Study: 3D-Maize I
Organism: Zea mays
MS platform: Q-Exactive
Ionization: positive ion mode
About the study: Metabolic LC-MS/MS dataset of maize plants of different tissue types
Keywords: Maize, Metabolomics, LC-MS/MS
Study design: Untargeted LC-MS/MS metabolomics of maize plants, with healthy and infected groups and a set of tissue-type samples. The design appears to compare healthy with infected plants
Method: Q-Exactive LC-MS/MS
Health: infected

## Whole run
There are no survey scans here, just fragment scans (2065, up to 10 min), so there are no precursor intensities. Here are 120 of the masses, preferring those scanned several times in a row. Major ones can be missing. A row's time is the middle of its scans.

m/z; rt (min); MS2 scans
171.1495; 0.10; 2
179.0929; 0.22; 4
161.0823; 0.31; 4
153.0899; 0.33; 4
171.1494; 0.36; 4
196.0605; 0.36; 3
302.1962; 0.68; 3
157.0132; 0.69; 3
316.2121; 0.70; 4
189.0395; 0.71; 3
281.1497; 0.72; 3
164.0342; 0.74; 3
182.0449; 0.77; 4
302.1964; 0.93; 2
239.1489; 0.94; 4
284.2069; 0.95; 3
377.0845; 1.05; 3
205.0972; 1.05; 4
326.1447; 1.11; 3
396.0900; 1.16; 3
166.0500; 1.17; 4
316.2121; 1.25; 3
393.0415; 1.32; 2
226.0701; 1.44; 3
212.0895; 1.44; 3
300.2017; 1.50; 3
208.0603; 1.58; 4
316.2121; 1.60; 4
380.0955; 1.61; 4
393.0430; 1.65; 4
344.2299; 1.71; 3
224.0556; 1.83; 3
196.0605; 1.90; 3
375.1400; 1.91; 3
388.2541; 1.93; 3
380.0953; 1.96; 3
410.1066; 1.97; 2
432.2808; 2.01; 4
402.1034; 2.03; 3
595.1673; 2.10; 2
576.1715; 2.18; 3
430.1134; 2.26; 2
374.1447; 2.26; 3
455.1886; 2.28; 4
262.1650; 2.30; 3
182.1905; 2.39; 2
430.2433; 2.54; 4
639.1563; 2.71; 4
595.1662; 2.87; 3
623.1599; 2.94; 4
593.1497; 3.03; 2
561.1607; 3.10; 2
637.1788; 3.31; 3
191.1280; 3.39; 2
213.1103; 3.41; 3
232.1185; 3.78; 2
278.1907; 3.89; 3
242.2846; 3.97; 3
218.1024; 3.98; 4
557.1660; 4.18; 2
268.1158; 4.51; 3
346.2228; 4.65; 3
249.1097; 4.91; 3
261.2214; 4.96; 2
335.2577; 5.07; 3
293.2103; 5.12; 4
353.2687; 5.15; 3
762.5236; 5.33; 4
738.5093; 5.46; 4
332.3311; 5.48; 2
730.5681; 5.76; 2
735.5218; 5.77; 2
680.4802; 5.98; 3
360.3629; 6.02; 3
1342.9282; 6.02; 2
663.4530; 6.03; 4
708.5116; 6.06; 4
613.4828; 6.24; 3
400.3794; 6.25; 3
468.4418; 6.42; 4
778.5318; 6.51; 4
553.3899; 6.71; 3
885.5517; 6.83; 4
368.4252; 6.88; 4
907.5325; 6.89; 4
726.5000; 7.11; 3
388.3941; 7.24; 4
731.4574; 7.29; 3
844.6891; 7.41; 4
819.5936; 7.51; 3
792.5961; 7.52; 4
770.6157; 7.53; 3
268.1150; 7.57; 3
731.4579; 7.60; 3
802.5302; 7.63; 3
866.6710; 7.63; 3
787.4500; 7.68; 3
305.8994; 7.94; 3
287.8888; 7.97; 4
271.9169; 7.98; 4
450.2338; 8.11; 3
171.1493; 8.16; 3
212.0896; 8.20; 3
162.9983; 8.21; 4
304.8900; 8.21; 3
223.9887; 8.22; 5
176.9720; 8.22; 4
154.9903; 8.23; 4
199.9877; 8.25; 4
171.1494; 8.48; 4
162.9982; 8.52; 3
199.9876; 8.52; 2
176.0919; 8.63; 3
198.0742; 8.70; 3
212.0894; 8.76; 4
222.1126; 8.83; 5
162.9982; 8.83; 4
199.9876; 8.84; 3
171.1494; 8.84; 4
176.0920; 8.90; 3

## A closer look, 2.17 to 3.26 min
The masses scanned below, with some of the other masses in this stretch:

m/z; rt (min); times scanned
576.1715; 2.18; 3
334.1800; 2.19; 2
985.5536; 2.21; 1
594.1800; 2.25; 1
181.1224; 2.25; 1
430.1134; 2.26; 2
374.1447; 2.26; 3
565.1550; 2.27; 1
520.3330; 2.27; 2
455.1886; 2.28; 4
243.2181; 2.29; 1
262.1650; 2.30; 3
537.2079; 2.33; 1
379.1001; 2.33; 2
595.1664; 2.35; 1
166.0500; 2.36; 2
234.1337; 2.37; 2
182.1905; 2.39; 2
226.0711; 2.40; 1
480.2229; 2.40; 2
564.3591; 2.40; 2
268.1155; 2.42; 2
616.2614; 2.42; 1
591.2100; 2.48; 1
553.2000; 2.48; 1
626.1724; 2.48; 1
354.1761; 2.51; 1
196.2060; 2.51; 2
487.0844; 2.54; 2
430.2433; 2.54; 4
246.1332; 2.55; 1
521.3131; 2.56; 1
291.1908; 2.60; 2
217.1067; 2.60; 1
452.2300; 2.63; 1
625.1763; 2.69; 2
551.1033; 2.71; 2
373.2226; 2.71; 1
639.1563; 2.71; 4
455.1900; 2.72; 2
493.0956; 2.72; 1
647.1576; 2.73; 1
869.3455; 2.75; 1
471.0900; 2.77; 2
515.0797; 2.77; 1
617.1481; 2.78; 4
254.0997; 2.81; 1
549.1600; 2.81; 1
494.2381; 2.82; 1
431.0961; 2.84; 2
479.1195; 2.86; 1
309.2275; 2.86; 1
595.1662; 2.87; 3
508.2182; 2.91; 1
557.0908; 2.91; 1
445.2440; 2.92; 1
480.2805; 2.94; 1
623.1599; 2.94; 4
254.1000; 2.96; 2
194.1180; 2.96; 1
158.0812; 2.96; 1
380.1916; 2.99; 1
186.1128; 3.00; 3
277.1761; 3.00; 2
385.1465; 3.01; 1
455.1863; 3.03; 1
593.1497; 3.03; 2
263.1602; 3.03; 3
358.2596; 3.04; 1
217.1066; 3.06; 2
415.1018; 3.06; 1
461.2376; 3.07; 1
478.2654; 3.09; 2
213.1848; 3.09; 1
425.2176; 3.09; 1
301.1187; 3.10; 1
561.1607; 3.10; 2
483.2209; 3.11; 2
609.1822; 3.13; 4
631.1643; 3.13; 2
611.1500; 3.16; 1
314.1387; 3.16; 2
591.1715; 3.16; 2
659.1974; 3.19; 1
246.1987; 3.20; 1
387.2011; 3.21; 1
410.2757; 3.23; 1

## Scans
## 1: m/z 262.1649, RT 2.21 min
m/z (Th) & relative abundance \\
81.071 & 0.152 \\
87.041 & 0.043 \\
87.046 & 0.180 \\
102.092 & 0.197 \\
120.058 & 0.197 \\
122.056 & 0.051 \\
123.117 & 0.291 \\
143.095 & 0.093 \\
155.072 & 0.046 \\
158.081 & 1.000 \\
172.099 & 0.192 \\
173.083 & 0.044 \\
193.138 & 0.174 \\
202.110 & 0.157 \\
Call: Tentative composition C12H24NO5+. (p = 0.66).
Peak formulas, by exact mass: 102.092 C5H12NO+; 120.058 C8H8O+•; 123.117 C9H15+; 158.081 C7H12NO3+

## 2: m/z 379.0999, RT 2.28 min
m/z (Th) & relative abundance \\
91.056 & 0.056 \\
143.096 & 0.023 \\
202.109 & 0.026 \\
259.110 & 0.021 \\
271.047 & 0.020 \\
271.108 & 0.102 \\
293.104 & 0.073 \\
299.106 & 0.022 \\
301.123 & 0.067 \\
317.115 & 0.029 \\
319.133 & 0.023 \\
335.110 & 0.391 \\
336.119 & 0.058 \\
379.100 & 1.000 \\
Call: [M+Na]+ of C16H20O9; a weak lead is O=C(O)CC(=O)OCC1OC(OCc2ccccc2)C(O)C(O)C1O or something close to it. This ion alone may not settle the call. (p = 0.51).
Peak formulas, by exact mass: 335.110 C15H20NaO7+ (CO2 lost); 379.100 precursor

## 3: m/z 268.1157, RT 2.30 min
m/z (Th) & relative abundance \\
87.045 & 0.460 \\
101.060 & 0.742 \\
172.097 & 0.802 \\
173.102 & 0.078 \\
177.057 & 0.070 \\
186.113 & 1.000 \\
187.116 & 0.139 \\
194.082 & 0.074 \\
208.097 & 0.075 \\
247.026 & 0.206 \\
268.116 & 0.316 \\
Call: C11H19NNaO5+; most likely C11H19NO5 as [M+Na]+. No structure assigned. (p = 0.85). Class: Carboxylic acids and derivatives. This ion alone may not settle the call.
Peak formulas, by exact mass: 87.045 C4H7O2+; 101.060 C5H9O2+; 172.097 C8H14NO3+ (C3H5NaO2 lost); 186.113 C9H16NO3+ (C2H3NaO2 lost); 194.082 C10H12NO3+; 208.097 C11H14NO3+; 268.116 precursor

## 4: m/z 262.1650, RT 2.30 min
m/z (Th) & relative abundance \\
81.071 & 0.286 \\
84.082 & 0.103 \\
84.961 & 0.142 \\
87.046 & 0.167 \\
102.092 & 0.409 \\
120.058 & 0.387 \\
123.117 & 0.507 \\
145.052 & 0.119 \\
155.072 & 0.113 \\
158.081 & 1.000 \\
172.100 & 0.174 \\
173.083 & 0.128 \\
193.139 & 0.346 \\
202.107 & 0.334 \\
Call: Tentative composition C12H24NO5+. (p = 0.66).
Peak formulas, by exact mass: 81.071 C6H9+; 102.092 C5H12NO+; 120.058 C8H8O+•; 123.117 C9H15+; 158.081 C7H12NO3+; 202.107 C9H16NO4+ (C3H8O lost)

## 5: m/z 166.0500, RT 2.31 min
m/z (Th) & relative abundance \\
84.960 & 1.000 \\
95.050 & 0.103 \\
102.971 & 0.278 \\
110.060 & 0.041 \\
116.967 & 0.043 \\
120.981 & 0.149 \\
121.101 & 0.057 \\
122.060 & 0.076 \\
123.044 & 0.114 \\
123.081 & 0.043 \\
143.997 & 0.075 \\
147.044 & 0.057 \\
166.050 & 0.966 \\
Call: Reads as calcium adduct ion (CaC2H12N3O3+). (p = 0.59)

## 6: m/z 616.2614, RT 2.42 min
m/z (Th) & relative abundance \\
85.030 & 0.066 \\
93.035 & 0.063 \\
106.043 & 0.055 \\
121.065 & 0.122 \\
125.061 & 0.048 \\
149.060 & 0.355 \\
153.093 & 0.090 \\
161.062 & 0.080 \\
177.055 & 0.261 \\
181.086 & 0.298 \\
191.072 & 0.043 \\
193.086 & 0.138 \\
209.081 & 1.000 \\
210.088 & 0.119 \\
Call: [M+NH4]+ of C28H38O14; a weak lead is COc1cc(C(O)C(COC2OC(CO)C(O)C(O)C2O)Oc2c(OC)cc(C=CCO)cc2OC)cc(OC)c1O or something close to it. (p = 0.52).
Peak formulas, by exact mass: 121.065 C8H9O+; 125.061 C7H9O2+; 149.060 C9H9O2+; 177.055 C10H9O3+; 181.086 C10H13O3+; 193.086 C11H13O3+; 209.081 C11H13O4+
Chance of each structure for C28H38O14 [M+NH4]+: COc1cc(C(O)C(COC2OC(CO)C(O)C(O)C2O)Oc2c(OC)cc(C=CCO)cc2OC)cc(OC)c1O: 7%; COc1cc(C=CCO)cc(OC)c1OC(CO)C(O)c1cc(OC)c(OC2OC(CO)C(O)C(O)C2O)c(OC)c1: 4%; COc1cc(C(O)C(COC2C(O)OC(CO)C(O)C2O)Oc2c(OC)cc(C=CCO)cc2OC)cc(OC)c1O: 3%; not listed: 86%

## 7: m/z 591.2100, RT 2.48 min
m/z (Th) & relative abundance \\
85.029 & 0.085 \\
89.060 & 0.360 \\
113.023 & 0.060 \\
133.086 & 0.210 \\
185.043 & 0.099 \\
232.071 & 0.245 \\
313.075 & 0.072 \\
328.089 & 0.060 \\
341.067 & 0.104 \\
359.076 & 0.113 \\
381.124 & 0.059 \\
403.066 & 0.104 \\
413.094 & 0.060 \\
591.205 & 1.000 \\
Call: Fragments with one fitting formula: 113.023 C5H5O3+, 89.060 C4H9O2+, 85.029 C4H5O2+. No formula scored well. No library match.

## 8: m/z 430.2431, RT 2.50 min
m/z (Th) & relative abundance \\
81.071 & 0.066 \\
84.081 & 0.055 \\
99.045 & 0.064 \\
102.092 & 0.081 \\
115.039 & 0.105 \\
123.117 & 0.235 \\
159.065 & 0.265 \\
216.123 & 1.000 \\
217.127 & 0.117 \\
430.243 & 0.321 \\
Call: [M+H]+ of C21H35NO8, probably COC(=O)CCC(=O)OCCN1C(C)(C)CC(OC(=O)CCC(=O)OC)CC1(C)C. (p = 0.78). Class: Carboxylic acids and derivatives.
Peak formulas, by exact mass: 81.071 C6H9+; 84.081 C5H10N+ tetrahydropyridinium (piperidine type); 99.045 C5H7O2+; 102.092 C5H12NO+; 115.039 C5H7O3+ (piece *C(=O)CCC(=O)OC); 123.117 C9H15+; 159.065 C7H11O4+ (piece *CCOC(=O)CCC(=O)OC); 216.123 C10H18NO4+; 430.243 precursor
Chance of each structure for C21H35NO8 [M+H]+: COC(=O)CCC(=O)OCCN1C(C)(C)CC(OC(=O)CCC(=O)OC)CC1(C)C: 78%; not listed: 22%

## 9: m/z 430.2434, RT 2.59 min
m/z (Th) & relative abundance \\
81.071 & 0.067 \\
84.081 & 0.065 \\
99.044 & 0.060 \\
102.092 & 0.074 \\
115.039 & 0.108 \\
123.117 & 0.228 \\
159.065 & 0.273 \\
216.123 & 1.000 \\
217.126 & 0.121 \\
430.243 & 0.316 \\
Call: [M+H]+ of C21H35NO8, probably COC(=O)CCC(=O)OCCN1C(C)(C)CC(OC(=O)CCC(=O)OC)CC1(C)C. (p = 0.78). Class: Carboxylic acids and derivatives.
Peak formulas, by exact mass: 81.071 C6H9+; 84.081 C5H10N+ tetrahydropyridinium (piperidine type); 99.044 C5H7O2+; 102.092 C5H12NO+; 115.039 C5H7O3+ (piece *C(=O)CCC(=O)OC); 123.117 C9H15+; 159.065 C7H11O4+ (piece *CCOC(=O)CCC(=O)OC); 216.123 C10H18NO4+; 430.243 precursor
Chance of each structure for C21H35NO8 [M+H]+: COC(=O)CCC(=O)OCCN1C(C)(C)CC(OC(=O)CCC(=O)OC)CC1(C)C: 78%; not listed: 22%

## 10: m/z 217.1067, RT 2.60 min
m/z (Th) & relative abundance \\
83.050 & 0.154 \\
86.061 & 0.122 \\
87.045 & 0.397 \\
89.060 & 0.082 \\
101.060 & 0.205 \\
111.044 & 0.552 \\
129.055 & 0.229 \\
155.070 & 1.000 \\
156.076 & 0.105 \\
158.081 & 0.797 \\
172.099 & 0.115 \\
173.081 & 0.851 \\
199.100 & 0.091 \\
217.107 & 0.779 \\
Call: Tentatively Lactone G (AA-DEG), O=C1CCCCC(=O)OCCOCCO1 (C10H16O5, [M+H]+). A better scan would help confirm this. (p = 0.58).
Peak formulas, by exact mass: 83.050 C5H7O+; 87.045 C4H7O2+; 89.060 C4H9O2+; 101.060 C5H9O2+; 111.044 C6H7O2+; 129.055 C6H9O3+ (C4H8O2 lost); 155.070 C8H11O3+ (C2H6O2 lost); 173.081 C8H13O4+ (C2H4O lost); 217.107 precursor
Chance of each structure for C10H16O5 [M+H]+: Lactone G (AA-DEG), O=C1CCCCC(=O)OCCOCCO1: 58%; not listed: 42%

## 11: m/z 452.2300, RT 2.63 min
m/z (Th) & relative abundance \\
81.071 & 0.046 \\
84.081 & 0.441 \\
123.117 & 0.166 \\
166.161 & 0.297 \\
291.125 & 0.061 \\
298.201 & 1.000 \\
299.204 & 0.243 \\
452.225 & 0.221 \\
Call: Fragments with one fitting formula: 123.117 C9H15+, 84.081 C5H10N+. No formula scored well. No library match.

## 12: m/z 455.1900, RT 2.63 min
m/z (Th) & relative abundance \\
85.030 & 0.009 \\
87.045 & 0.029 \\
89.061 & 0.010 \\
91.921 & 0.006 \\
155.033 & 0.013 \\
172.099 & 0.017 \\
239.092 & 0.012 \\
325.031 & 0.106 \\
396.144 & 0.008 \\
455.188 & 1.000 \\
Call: Tentative composition C20H32NaO10+. This ion alone may not settle the call.

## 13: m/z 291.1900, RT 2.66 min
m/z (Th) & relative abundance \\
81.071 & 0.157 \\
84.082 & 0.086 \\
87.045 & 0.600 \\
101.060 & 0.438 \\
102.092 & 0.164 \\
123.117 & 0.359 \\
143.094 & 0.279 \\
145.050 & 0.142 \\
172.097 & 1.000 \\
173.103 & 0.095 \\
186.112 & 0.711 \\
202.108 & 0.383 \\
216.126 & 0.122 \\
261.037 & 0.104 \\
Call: Fragments with one fitting formula: 123.117 C9H15+, 102.092 C5H12NO+, 101.060 C5H9O2+, 87.045 C4H7O2+. Ranked ion formulas (unconfirmed): C13H27N2O5+, score 0.12. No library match.

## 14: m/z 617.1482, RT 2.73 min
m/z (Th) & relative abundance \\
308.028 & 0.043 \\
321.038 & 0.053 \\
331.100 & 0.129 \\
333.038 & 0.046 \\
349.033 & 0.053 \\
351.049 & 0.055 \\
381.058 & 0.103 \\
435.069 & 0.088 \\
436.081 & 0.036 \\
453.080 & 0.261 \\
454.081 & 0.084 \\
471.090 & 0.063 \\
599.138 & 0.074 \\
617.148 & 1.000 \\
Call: Likely 2''-O-rhamnosylisoorietin, CC1OC(OC2C(c3c(O)cc4oc(-c5ccc(O)c(O)c5)cc(=O)c4c3O)OC(CO)C(O)C2O)C(O)C(O)C1O or a close isomer (C27H30O15, [M+Na]+). (p = 0.77).
Peak formulas, by exact mass: 308.028 C15H9NaO6+•; 321.038 C16H10NaO6+; 331.100 C12H20NaO9+; 333.038 C17H10NaO6+; 349.033 C17H10NaO7+; 351.049 C17H12NaO7+; 381.058 C18H14NaO8+; 435.069 C21H16NaO9+; 453.080 C21H18NaO10+; 471.090 C21H20NaO11+; 599.138 C27H28NaO14+ (H2O lost); 617.148 precursor

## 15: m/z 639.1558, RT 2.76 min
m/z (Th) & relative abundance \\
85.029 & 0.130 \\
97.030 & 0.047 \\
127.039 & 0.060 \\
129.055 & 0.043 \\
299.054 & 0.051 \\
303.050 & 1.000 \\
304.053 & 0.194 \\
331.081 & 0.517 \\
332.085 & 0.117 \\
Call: C28H31O17+; most likely C28H30O17 as [M+H]+. No structure assigned. (p = 0.81).
Peak formulas, by exact mass: 85.029 C4H5O2+; 127.039 C6H7O3+; 129.055 C6H9O3+; 299.054 C16H11O6+; 303.050 C15H11O7+; 331.081 C17H15O7+

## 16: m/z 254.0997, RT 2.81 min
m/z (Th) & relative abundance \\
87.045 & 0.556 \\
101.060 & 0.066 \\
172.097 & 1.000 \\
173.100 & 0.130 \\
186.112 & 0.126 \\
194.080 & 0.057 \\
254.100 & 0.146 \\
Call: Tentatively 2-[acetyl(2-acetyloxyethyl)amino]ethyl acetate, CC(=O)OCCN(CCOC(C)=O)C(C)=O (C10H17NO5, [M+Na]+). (p = 0.65). Class: Carboxylic acids and derivatives.
Peak formulas, by exact mass: 87.045 C4H7O2+; 101.060 C5H9O2+; 172.097 C8H14NO3+ (C2H3NaO2 lost); 186.112 C9H16NO3+ (CHNaO2 lost); 194.080 C8H13NNaO3+ (C2H4O2 lost); 254.100 precursor
Chance of each structure for C10H17NO5 [M+Na]+: 2-[acetyl(2-acetyloxyethyl)amino]ethyl acetate, CC(=O)OCCN(CCOC(C)=O)C(C)=O: 65%; not listed: 35%

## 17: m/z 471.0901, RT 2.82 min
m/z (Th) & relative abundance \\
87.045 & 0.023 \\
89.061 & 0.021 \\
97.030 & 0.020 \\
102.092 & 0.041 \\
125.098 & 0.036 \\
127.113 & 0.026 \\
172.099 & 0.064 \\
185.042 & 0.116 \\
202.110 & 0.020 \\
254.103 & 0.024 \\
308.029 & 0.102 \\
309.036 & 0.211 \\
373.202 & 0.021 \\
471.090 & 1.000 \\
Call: [M+Na]+ of C21H20O11; a weak lead is Kaempferol-3-O-glucoside, O=c1c(OC2OC(CO)C(O)C(O)C2O)c(-c2ccc(O)cc2)oc2cc(O)cc(O)c12 or something close to it. (p = 0.66).
Peak formulas, by exact mass: 87.045 C4H7O2+; 97.030 C5H5O2+; 185.042 C6H10NaO5+; 308.029 C15H9NaO6+•; 309.036 C15H10NaO6+; 471.090 precursor
Chance of each structure for C21H20O11 [M+Na]+: Kaempferol-3-O-glucoside, O=c1c(OC2OC(CO)C(O)C(O)C2O)c(-c2ccc(O)cc2)oc2cc(O)cc(O)c12: 32%; Cyanidin 3-Galactoside, [O-]c1cc(-c2[o+]c3cc(O)cc(O)c3cc2OC2OC(CO)C(O)C(O)C2O)ccc1O: 10%; kaempferol-7-O-hexoside, O=c1c(O)c(-c2ccc(O)cc2)oc2cc(OC3OC(CO)C(O)C(O)C3O)cc(O)c12: 3%; not listed: 55%

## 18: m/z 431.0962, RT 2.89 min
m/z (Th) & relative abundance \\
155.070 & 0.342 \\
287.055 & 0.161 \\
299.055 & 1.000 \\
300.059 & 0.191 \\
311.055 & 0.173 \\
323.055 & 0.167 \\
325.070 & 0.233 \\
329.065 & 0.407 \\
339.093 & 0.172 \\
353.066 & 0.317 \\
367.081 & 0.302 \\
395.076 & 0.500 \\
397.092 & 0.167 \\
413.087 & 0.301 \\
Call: C21H19O10+; most likely C21H18O10 as [M+H]+. No structure assigned. (p = 0.88). Class: Flavonoids.
Peak formulas, by exact mass: 155.070 C8H11O3+; 287.055 C15H11O6+; 299.055 C16H11O6+; 311.055 C17H11O6+; 323.055 C18H11O6+; 325.070 C18H13O6+; 329.065 C17H13O7+; 353.066 C19H13O7+ (C2H6O3 lost); 367.081 C20H15O7+ (CH2O2 + H2O lost); 395.076 C21H15O8+ (2 H2O lost); 413.087 C21H17O9+ (H2O lost)
Chance of each structure for C21H18O10 [M+H]+: Derhamnosylmaysin, CC1OC(c2c(O)cc3oc(-c4ccc(O)c(O)c4)cc(=O)c3c2O)C(O)C(O)C1=O: 12%; not listed: 88%

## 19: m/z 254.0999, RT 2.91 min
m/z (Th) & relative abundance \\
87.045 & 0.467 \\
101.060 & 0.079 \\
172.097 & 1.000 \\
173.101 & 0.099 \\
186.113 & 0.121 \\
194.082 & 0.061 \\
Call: Tentatively 2-[acetyl(2-acetyloxyethyl)amino]ethyl acetate, CC(=O)OCCN(CCOC(C)=O)C(C)=O (C10H17NO5, [M+Na]+). (p = 0.65). Class: Carboxylic acids and derivatives.
Peak formulas, by exact mass: 87.045 C4H7O2+; 101.060 C5H9O2+; 172.097 C8H14NO3+ (C2H3NaO2 lost); 186.113 C9H16NO3+ (CHNaO2 lost); 194.082 C10H12NO3+
Chance of each structure for C10H17NO5 [M+Na]+: 2-[acetyl(2-acetyloxyethyl)amino]ethyl acetate, CC(=O)OCCN(CCOC(C)=O)C(C)=O: 65%; not listed: 35%

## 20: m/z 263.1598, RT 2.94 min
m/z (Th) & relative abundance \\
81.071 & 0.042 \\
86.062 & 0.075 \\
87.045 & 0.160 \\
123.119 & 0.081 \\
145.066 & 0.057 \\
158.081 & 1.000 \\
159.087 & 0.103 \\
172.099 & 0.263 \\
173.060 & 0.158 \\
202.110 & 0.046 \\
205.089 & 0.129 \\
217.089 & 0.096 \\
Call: Fragments with one fitting formula: 87.045 C4H7O2+. Ranked ion formulas (unconfirmed): C11H23N2O5+, score 0.24. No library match.

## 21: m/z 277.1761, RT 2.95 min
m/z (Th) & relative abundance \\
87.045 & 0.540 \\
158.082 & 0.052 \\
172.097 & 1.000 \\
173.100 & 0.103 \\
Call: Tentative composition C12H25N2O5+. (p = 0.90).
Peak formulas, by exact mass: 87.045 C4H7O2+; 158.082 C7H12NO3+; 172.097 C8H14NO3+

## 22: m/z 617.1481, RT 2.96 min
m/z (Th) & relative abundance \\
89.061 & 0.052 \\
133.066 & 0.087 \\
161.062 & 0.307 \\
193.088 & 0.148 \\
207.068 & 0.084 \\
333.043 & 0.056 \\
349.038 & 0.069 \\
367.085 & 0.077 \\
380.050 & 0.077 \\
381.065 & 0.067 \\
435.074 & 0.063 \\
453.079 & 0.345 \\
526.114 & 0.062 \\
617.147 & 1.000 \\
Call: Likely 2''-O-rhamnosylisoorietin, CC1OC(OC2C(c3c(O)cc4oc(-c5ccc(O)c(O)c5)cc(=O)c4c3O)OC(CO)C(O)C2O)C(O)C(O)C1O or a close isomer (C27H30O15, [M+Na]+). A better scan would help confirm this. (p = 0.76).
Peak formulas, by exact mass: 89.061 C4H9O2+; 333.043 C10H14NaO11+; 349.038 C10H14NaO12+; 367.085 C11H20NaO12+; 380.050 C18H13NaO8+•; 381.065 C11H18NaO13+; 435.074 C14H20NaO14+; 453.079 C21H18NaO10+; 526.114 C26H22O12+•; 617.147 precursor
Chance of each structure for C27H30O15 [M+Na]+: 2''-O-rhamnosylisoorietin, CC1OC(OC2C(c3c(O)cc4oc(-c5ccc(O)c(O)c5)cc(=O)c4c3O)OC(CO)C(O)C2O)C(O)C(O)C1O: 7%; Orientin 2''-O-rhamnoside, CC1OC(OC2C(c3c(O)cc(O)c4c(=O)cc(-c5ccc(O)c(O)c5)oc34)OC(CO)C(O)C2O)C(O)C(O)C1O: 7%; not listed: 86%

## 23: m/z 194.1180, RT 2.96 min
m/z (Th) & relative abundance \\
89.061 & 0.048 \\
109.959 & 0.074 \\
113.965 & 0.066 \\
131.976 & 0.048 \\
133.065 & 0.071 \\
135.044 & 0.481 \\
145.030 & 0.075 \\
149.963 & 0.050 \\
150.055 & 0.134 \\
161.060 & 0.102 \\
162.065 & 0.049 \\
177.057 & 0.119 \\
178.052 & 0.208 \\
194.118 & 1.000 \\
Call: Composition C11H16NO2+; not identified further.

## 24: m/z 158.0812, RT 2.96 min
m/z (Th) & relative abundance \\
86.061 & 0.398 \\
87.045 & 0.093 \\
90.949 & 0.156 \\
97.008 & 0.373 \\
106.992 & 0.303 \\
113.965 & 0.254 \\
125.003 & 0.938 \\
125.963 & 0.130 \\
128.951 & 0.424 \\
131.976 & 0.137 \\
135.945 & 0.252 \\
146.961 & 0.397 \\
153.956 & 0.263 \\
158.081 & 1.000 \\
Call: Composition C7H12NO3+; not identified further. This ion alone may not settle the call. Much of the strong signal is not assigned to this ion.

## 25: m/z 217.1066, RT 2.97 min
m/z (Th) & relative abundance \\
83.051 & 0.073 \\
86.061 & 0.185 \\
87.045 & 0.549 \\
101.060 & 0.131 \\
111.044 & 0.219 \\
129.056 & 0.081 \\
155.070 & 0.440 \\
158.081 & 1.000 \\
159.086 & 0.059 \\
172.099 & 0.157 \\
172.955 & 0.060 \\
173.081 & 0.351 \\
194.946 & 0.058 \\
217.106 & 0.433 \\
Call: Composition C10H17O5+; not identified further. May be an in-source fragment. (p = 0.96).
Peak formulas, by exact mass: 87.045 C4H7O2+; 101.060 C5H9O2+; 111.044 C6H7O2+; 155.070 C8H11O3+ (C2H6O2 lost); 173.081 C8H13O4+ (C2H4O lost); 217.106 precursor

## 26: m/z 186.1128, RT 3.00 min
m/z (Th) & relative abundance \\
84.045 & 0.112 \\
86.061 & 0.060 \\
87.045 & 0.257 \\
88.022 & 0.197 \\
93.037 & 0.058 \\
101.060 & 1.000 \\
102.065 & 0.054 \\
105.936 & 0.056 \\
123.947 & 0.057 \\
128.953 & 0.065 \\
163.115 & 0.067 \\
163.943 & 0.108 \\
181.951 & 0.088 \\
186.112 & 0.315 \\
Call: Tentative composition C9H16NO3+. (p = 0.78).
Peak formulas, by exact mass: 84.045 C4H6NO+; 86.061 C4H8NO+; 87.045 C4H7O2+ (C5H9NO lost); 101.060 C5H9O2+ (C4H7NO lost); 186.112 precursor

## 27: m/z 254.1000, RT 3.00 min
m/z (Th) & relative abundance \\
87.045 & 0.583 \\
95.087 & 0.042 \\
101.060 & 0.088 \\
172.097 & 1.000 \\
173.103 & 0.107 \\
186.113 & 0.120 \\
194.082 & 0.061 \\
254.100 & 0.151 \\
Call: Tentatively 2-[acetyl(2-acetyloxyethyl)amino]ethyl acetate, CC(=O)OCCN(CCOC(C)=O)C(C)=O (C10H17NO5, [M+Na]+). (p = 0.65). Class: Carboxylic acids and derivatives.
Peak formulas, by exact mass: 87.045 C4H7O2+; 101.060 C5H9O2+; 172.097 C8H14NO3+ (C2H3NaO2 lost); 186.113 C9H16NO3+ (CHNaO2 lost); 194.082 C10H12NO3+; 254.100 precursor
Chance of each structure for C10H17NO5 [M+Na]+: 2-[acetyl(2-acetyloxyethyl)amino]ethyl acetate, CC(=O)OCCN(CCOC(C)=O)C(C)=O: 65%; not listed: 35%

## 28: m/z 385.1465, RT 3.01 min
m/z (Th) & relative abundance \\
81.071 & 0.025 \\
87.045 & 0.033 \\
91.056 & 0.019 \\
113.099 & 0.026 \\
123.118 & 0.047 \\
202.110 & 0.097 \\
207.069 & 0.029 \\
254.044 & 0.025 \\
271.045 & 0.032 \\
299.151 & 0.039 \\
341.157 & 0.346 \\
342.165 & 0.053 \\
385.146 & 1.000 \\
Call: Tentative composition C16H26NaO9+. (p = 0.57).
Peak formulas, by exact mass: 81.071 C6H9+; 299.151 C15H23O6+ (CH3NaO3 lost); 341.157 C15H26NaO7+ (CO2 lost); 385.146 precursor

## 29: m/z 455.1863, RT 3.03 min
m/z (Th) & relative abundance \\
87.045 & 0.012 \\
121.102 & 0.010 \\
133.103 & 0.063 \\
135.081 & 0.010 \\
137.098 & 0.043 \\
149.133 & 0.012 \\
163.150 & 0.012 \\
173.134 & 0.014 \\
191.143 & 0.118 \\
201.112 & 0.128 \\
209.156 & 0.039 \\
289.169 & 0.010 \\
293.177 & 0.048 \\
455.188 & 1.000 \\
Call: Tentative composition C20H32NaO10+. This ion alone may not settle the call. (p = 0.61).
Peak formulas, by exact mass: 87.045 C4H7O2+; 121.102 C9H13+; 135.081 C9H11O+; 149.133 C11H17+; 191.143 C13H19O+; 201.112 C10H17O4+; 455.188 precursor

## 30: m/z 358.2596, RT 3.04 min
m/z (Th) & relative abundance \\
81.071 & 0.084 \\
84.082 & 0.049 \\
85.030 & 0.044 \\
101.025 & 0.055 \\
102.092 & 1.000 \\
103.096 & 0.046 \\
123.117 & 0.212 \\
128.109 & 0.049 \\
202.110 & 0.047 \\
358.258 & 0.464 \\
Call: Tentative composition C19H36NO5+. A better scan would help confirm this. (p = 0.78).
Peak formulas, by exact mass: 102.092 C5H12NO+; 123.117 C9H15+; 358.258 precursor

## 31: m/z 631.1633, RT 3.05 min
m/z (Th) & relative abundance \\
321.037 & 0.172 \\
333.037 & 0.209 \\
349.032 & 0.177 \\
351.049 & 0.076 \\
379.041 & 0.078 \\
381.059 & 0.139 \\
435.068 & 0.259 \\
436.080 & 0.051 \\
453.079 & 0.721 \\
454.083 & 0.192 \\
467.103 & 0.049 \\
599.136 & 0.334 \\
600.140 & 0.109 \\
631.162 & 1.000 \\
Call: [M+Na]+ of C28H32O15; a weak lead is COc1cc2oc(-c3ccc(O)c(O)c3)cc(=O)c2c(O)c1C1OC(CO)C(O)C(O)C1OC1OC(C)C(O)C(O)C1O or something close to it. (p = 0.50).
Peak formulas, by exact mass: 321.037 C16H10NaO6+; 333.037 C17H10NaO6+; 349.032 C17H10NaO7+; 351.049 C17H12NaO7+; 381.059 C18H14NaO8+; 435.068 C21H16NaO9+; 453.079 C21H18NaO10+; 599.136 C27H28NaO14+ (CH4O lost); 631.162 precursor

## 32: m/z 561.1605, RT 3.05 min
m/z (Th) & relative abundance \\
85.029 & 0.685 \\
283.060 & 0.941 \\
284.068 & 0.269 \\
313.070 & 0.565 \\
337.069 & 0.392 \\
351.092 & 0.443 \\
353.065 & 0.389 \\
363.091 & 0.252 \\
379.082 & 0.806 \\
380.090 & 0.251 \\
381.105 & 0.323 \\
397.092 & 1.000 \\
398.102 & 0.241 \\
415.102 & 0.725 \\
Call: Likely cassiaoccidentalin A, CC1OC(c2c(O)cc3oc(-c4ccc(O)cc4)cc(=O)c3c2O)C(OC2OC(C)C(O)C(O)C2O)C(=O)C1O or a close isomer (C27H28O13, [M+H]+). (p = 0.89).
Peak formulas, by exact mass: 85.029 C4H5O2+; 283.060 C16H11O5+; 284.068 C16H12O5+•; 313.070 C17H13O6+; 351.092 C13H19O11+; 353.065 C19H13O7+; 379.082 C21H15O7+; 380.090 C21H16O7+•; 381.105 C14H21O12+; 397.092 C21H17O8+; 398.102 C21H18O8+•; 415.102 C21H19O9+
Chance of each structure for C27H28O13 [M+H]+: cassiaoccidentalin A, CC1OC(c2c(O)cc3oc(-c4ccc(O)cc4)cc(=O)c3c2O)C(OC2OC(C)C(O)C(O)C2O)C(=O)C1O: 16%; CC1OC(c2c(O)cc(O)c3c(=O)cc(-c4ccc(O)cc4)oc23)C(OC2OC(C)C(O)C(O)C2O)C(=O)C1O: 4%; not listed: 80%

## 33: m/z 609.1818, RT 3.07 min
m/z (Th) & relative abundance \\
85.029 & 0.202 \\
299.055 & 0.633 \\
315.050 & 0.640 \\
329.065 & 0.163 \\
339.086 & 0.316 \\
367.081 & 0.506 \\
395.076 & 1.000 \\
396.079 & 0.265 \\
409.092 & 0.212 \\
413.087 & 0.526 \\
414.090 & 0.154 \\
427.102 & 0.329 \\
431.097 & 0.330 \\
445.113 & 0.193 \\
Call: Appears at about the same time as scan 31, and the two masses fit one molecule, C28H32O15, as [M+Na]+ there and [M+H]+ here. From this scan alone: Tentative: Diosmin (C28H32O15, [M+H]+), COc1ccc(-c2cc(=O)c3c(O)cc(OC4OC(COC5OC(C)C(O)C(O)C5O)C(O)C(O)C4O)cc3o2)cc1O, or a close isomer. Compound class: Phenylpropanoids and polyketides > Flavonoids.
Peak formulas, by exact mass: 339.086 C19H15O6+; 367.081 C20H15O7+; 413.087 C21H17O9+; 431.097 C21H19O10+; 445.113 C22H21O10+

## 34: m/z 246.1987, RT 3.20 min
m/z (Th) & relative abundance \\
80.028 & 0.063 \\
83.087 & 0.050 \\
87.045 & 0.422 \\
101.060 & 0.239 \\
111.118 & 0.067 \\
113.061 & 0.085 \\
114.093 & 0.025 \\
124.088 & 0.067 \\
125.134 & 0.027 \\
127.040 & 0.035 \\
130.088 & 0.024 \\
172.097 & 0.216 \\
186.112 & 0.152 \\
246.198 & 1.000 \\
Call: No formula scored well. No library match.

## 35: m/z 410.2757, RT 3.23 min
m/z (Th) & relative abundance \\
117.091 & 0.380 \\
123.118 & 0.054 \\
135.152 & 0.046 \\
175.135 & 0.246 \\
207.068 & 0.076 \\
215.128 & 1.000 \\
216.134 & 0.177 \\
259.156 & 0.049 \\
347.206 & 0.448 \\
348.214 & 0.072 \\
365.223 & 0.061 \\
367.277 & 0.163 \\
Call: Tentative composition C19H40NO8+. (p = 0.87).
Peak formulas, by exact mass: 117.091 C6H13O2+; 123.118 C9H15+; 175.135 C12H17N+•; 215.128 C11H19O4+; 347.206 C17H31O7+

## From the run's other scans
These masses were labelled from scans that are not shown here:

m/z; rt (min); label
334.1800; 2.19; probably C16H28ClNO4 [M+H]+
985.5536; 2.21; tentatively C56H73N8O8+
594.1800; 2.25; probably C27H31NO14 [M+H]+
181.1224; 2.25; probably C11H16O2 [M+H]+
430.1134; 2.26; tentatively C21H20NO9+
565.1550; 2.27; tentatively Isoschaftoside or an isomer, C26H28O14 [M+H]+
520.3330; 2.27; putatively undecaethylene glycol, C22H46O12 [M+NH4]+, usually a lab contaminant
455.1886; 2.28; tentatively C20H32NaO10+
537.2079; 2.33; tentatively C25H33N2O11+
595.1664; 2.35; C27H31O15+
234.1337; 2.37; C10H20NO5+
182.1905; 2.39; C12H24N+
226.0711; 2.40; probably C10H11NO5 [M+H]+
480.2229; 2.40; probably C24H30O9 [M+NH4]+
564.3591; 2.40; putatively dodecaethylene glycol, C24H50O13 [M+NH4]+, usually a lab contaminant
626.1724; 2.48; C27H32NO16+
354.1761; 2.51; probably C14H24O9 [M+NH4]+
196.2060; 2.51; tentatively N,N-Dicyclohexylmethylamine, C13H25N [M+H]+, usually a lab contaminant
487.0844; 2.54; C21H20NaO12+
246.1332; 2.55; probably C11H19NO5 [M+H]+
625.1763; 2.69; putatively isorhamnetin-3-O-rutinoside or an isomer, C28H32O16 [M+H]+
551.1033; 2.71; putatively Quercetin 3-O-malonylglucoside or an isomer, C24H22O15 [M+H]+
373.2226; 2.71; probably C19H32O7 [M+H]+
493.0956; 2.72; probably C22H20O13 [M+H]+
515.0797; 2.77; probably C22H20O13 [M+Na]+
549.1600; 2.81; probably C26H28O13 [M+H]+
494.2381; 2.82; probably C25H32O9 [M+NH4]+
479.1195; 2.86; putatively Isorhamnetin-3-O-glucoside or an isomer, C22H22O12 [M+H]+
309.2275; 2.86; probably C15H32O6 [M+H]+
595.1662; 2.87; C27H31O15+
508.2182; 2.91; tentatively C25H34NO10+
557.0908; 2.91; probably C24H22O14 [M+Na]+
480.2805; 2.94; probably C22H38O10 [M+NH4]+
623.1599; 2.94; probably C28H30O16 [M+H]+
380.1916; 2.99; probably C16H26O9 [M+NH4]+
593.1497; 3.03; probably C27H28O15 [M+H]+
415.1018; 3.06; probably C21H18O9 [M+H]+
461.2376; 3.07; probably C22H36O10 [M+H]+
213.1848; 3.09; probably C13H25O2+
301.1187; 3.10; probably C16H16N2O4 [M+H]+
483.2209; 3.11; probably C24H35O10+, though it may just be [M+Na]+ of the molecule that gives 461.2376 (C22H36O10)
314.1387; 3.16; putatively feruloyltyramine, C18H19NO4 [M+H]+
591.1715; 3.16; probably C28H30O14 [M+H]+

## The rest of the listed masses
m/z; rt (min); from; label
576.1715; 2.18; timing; probably [M+H-H2O]+ of the molecule that gives 594.1800 (C27H31NO14)
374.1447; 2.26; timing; probably [M+NH4]+ of the molecule that gives 379.1001 (tentatively O=C(O)CC(=O)OCC1OC(OCc2ccccc2)C(O)C(O)C1O or an isomer)
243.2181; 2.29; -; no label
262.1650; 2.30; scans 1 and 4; tentatively C12H24NO5+
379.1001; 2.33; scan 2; tentatively O=C(O)CC(=O)OCC1OC(OCc2ccccc2)C(O)C(O)C1O or an isomer, C16H20O9 [M+Na]+
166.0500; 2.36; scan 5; probably a calcium adduct ion
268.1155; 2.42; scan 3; probably C11H19NO5 [M+Na]+
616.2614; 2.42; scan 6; tentatively COc1cc(C(O)C(COC2OC(CO)C(O)C(O)C2O)Oc2c(OC)cc(C=CCO)cc2OC)cc(OC)c1O or an isomer, C28H38O14 [M+NH4]+
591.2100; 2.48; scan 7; no label
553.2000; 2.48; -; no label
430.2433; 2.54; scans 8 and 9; likely COC(=O)CCC(=O)OCCN1C(C)(C)CC(OC(=O)CCC(=O)OC)CC1(C)C, C21H35NO8 [M+H]+, usually a lab contaminant
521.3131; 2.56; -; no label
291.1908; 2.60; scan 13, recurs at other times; no label (perhaps background, or a peak's tail)
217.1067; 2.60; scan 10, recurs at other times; tentatively Lactone G (AA-DEG), C10H16O5 [M+H]+, usually a lab contaminant (perhaps background, or a peak's tail)
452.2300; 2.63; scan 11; no label
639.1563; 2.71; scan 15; probably C28H30O17 [M+H]+
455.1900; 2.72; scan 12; tentatively C20H32NaO10+
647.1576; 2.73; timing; probably [M+Na]+ of the molecule that gives 625.1763 (putatively isorhamnetin-3-O-rutinoside or an isomer)
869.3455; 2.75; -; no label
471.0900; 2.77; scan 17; tentatively Kaempferol-3-O-glucoside or an isomer, C21H20O11 [M+Na]+
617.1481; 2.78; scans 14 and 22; likely 2''-O-rhamnosylisoorietin or an isomer, C27H30O15 [M+Na]+
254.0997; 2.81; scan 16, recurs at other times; tentatively 2-[acetyl(2-acetyloxyethyl)amino]ethyl acetate, C10H17NO5 [M+Na]+, usually a lab contaminant (perhaps background, or a peak's tail)
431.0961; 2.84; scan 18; probably C21H18O10 [M+H]+
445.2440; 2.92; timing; probably [M+H-H2O]+ of the molecule that gives 480.2805 (C22H38O10)
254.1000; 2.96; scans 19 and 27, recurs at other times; tentatively 2-[acetyl(2-acetyloxyethyl)amino]ethyl acetate, C10H17NO5 [M+Na]+, usually a lab contaminant (perhaps background, or a peak's tail)
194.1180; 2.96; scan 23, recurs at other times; probably C11H16NO2+ (perhaps background, or a peak's tail)
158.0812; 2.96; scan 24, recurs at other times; probably C7H12NO3+ (the spectrum may be mixed) (perhaps background, or a peak's tail)
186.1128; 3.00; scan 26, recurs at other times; tentatively C9H16NO3+ (perhaps background, or a peak's tail)
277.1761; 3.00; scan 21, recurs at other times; tentatively C12H25N2O5+ (perhaps background, or a peak's tail)
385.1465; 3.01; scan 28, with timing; probably [M+Na]+ of the molecule that gives 380.1916 (C16H26O9)
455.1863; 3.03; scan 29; tentatively C20H32NaO10+
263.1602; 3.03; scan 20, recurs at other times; no label (perhaps background, or a peak's tail)
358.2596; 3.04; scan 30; tentatively C19H36NO5+
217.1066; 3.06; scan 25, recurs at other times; probably C10H17O5+ (perhaps background, or a peak's tail)
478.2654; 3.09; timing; probably [M+NH4]+ of the molecule that gives 461.2376 (C22H36O10)
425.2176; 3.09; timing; probably [M+H-2H2O]+ of the molecule that gives 461.2376 (C22H36O10)
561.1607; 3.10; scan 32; likely cassiaoccidentalin A or an isomer, C27H28O13 [M+H]+
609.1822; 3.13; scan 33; tentatively Diosmin or an isomer, C28H32O15 [M+H]+
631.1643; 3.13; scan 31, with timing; tentatively COc1cc2oc(-c3ccc(O)c(O)c3)cc(=O)c2c(O)c1C1OC(CO)C(O)C(O)C1OC1OC(C)C(O)C(O)C1O or an isomer, C28H32O15 [M+Na]+, though it may just be [M+Na]+ of the molecule that gives 609.1822 (tentatively Diosmin or an isomer)
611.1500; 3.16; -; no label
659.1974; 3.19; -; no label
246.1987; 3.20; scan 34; no label
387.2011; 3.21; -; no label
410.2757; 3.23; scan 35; tentatively C19H40NO8+

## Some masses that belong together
- At 2.25 min, 2 masses probably come from one molecule, C27H31NO14: 594.1800 [M+H]+ and 576.1715 [M+H-H2O]+.
- At 2.33 min, 2 masses probably come from one molecule, tentatively O=C(O)CC(=O)OCC1OC(OCc2ccccc2)C(O)C(O)C1O or an isomer (C16H20O9): 379.1001 [M+Na]+ and 374.1447 [M+NH4]+.
- At 2.69 min, 2 masses probably come from one molecule, putatively isorhamnetin-3-O-rutinoside or an isomer (C28H32O16): 625.1763 [M+H]+ and 647.1576 [M+Na]+.
- At 2.94 min, 2 masses probably come from one molecule, C22H38O10: 480.2805 [M+NH4]+ and 445.2440 [M+H-H2O]+.
- At 2.99 min, 2 masses probably come from one molecule, C16H26O9: 380.1916 [M+NH4]+ and 385.1465 [M+Na]+.
- At 3.07 min, 3 masses probably come from one molecule, C22H36O10: 461.2376 [M+H]+, 478.2654 [M+NH4]+ and 425.2176 [M+H-2H2O]+.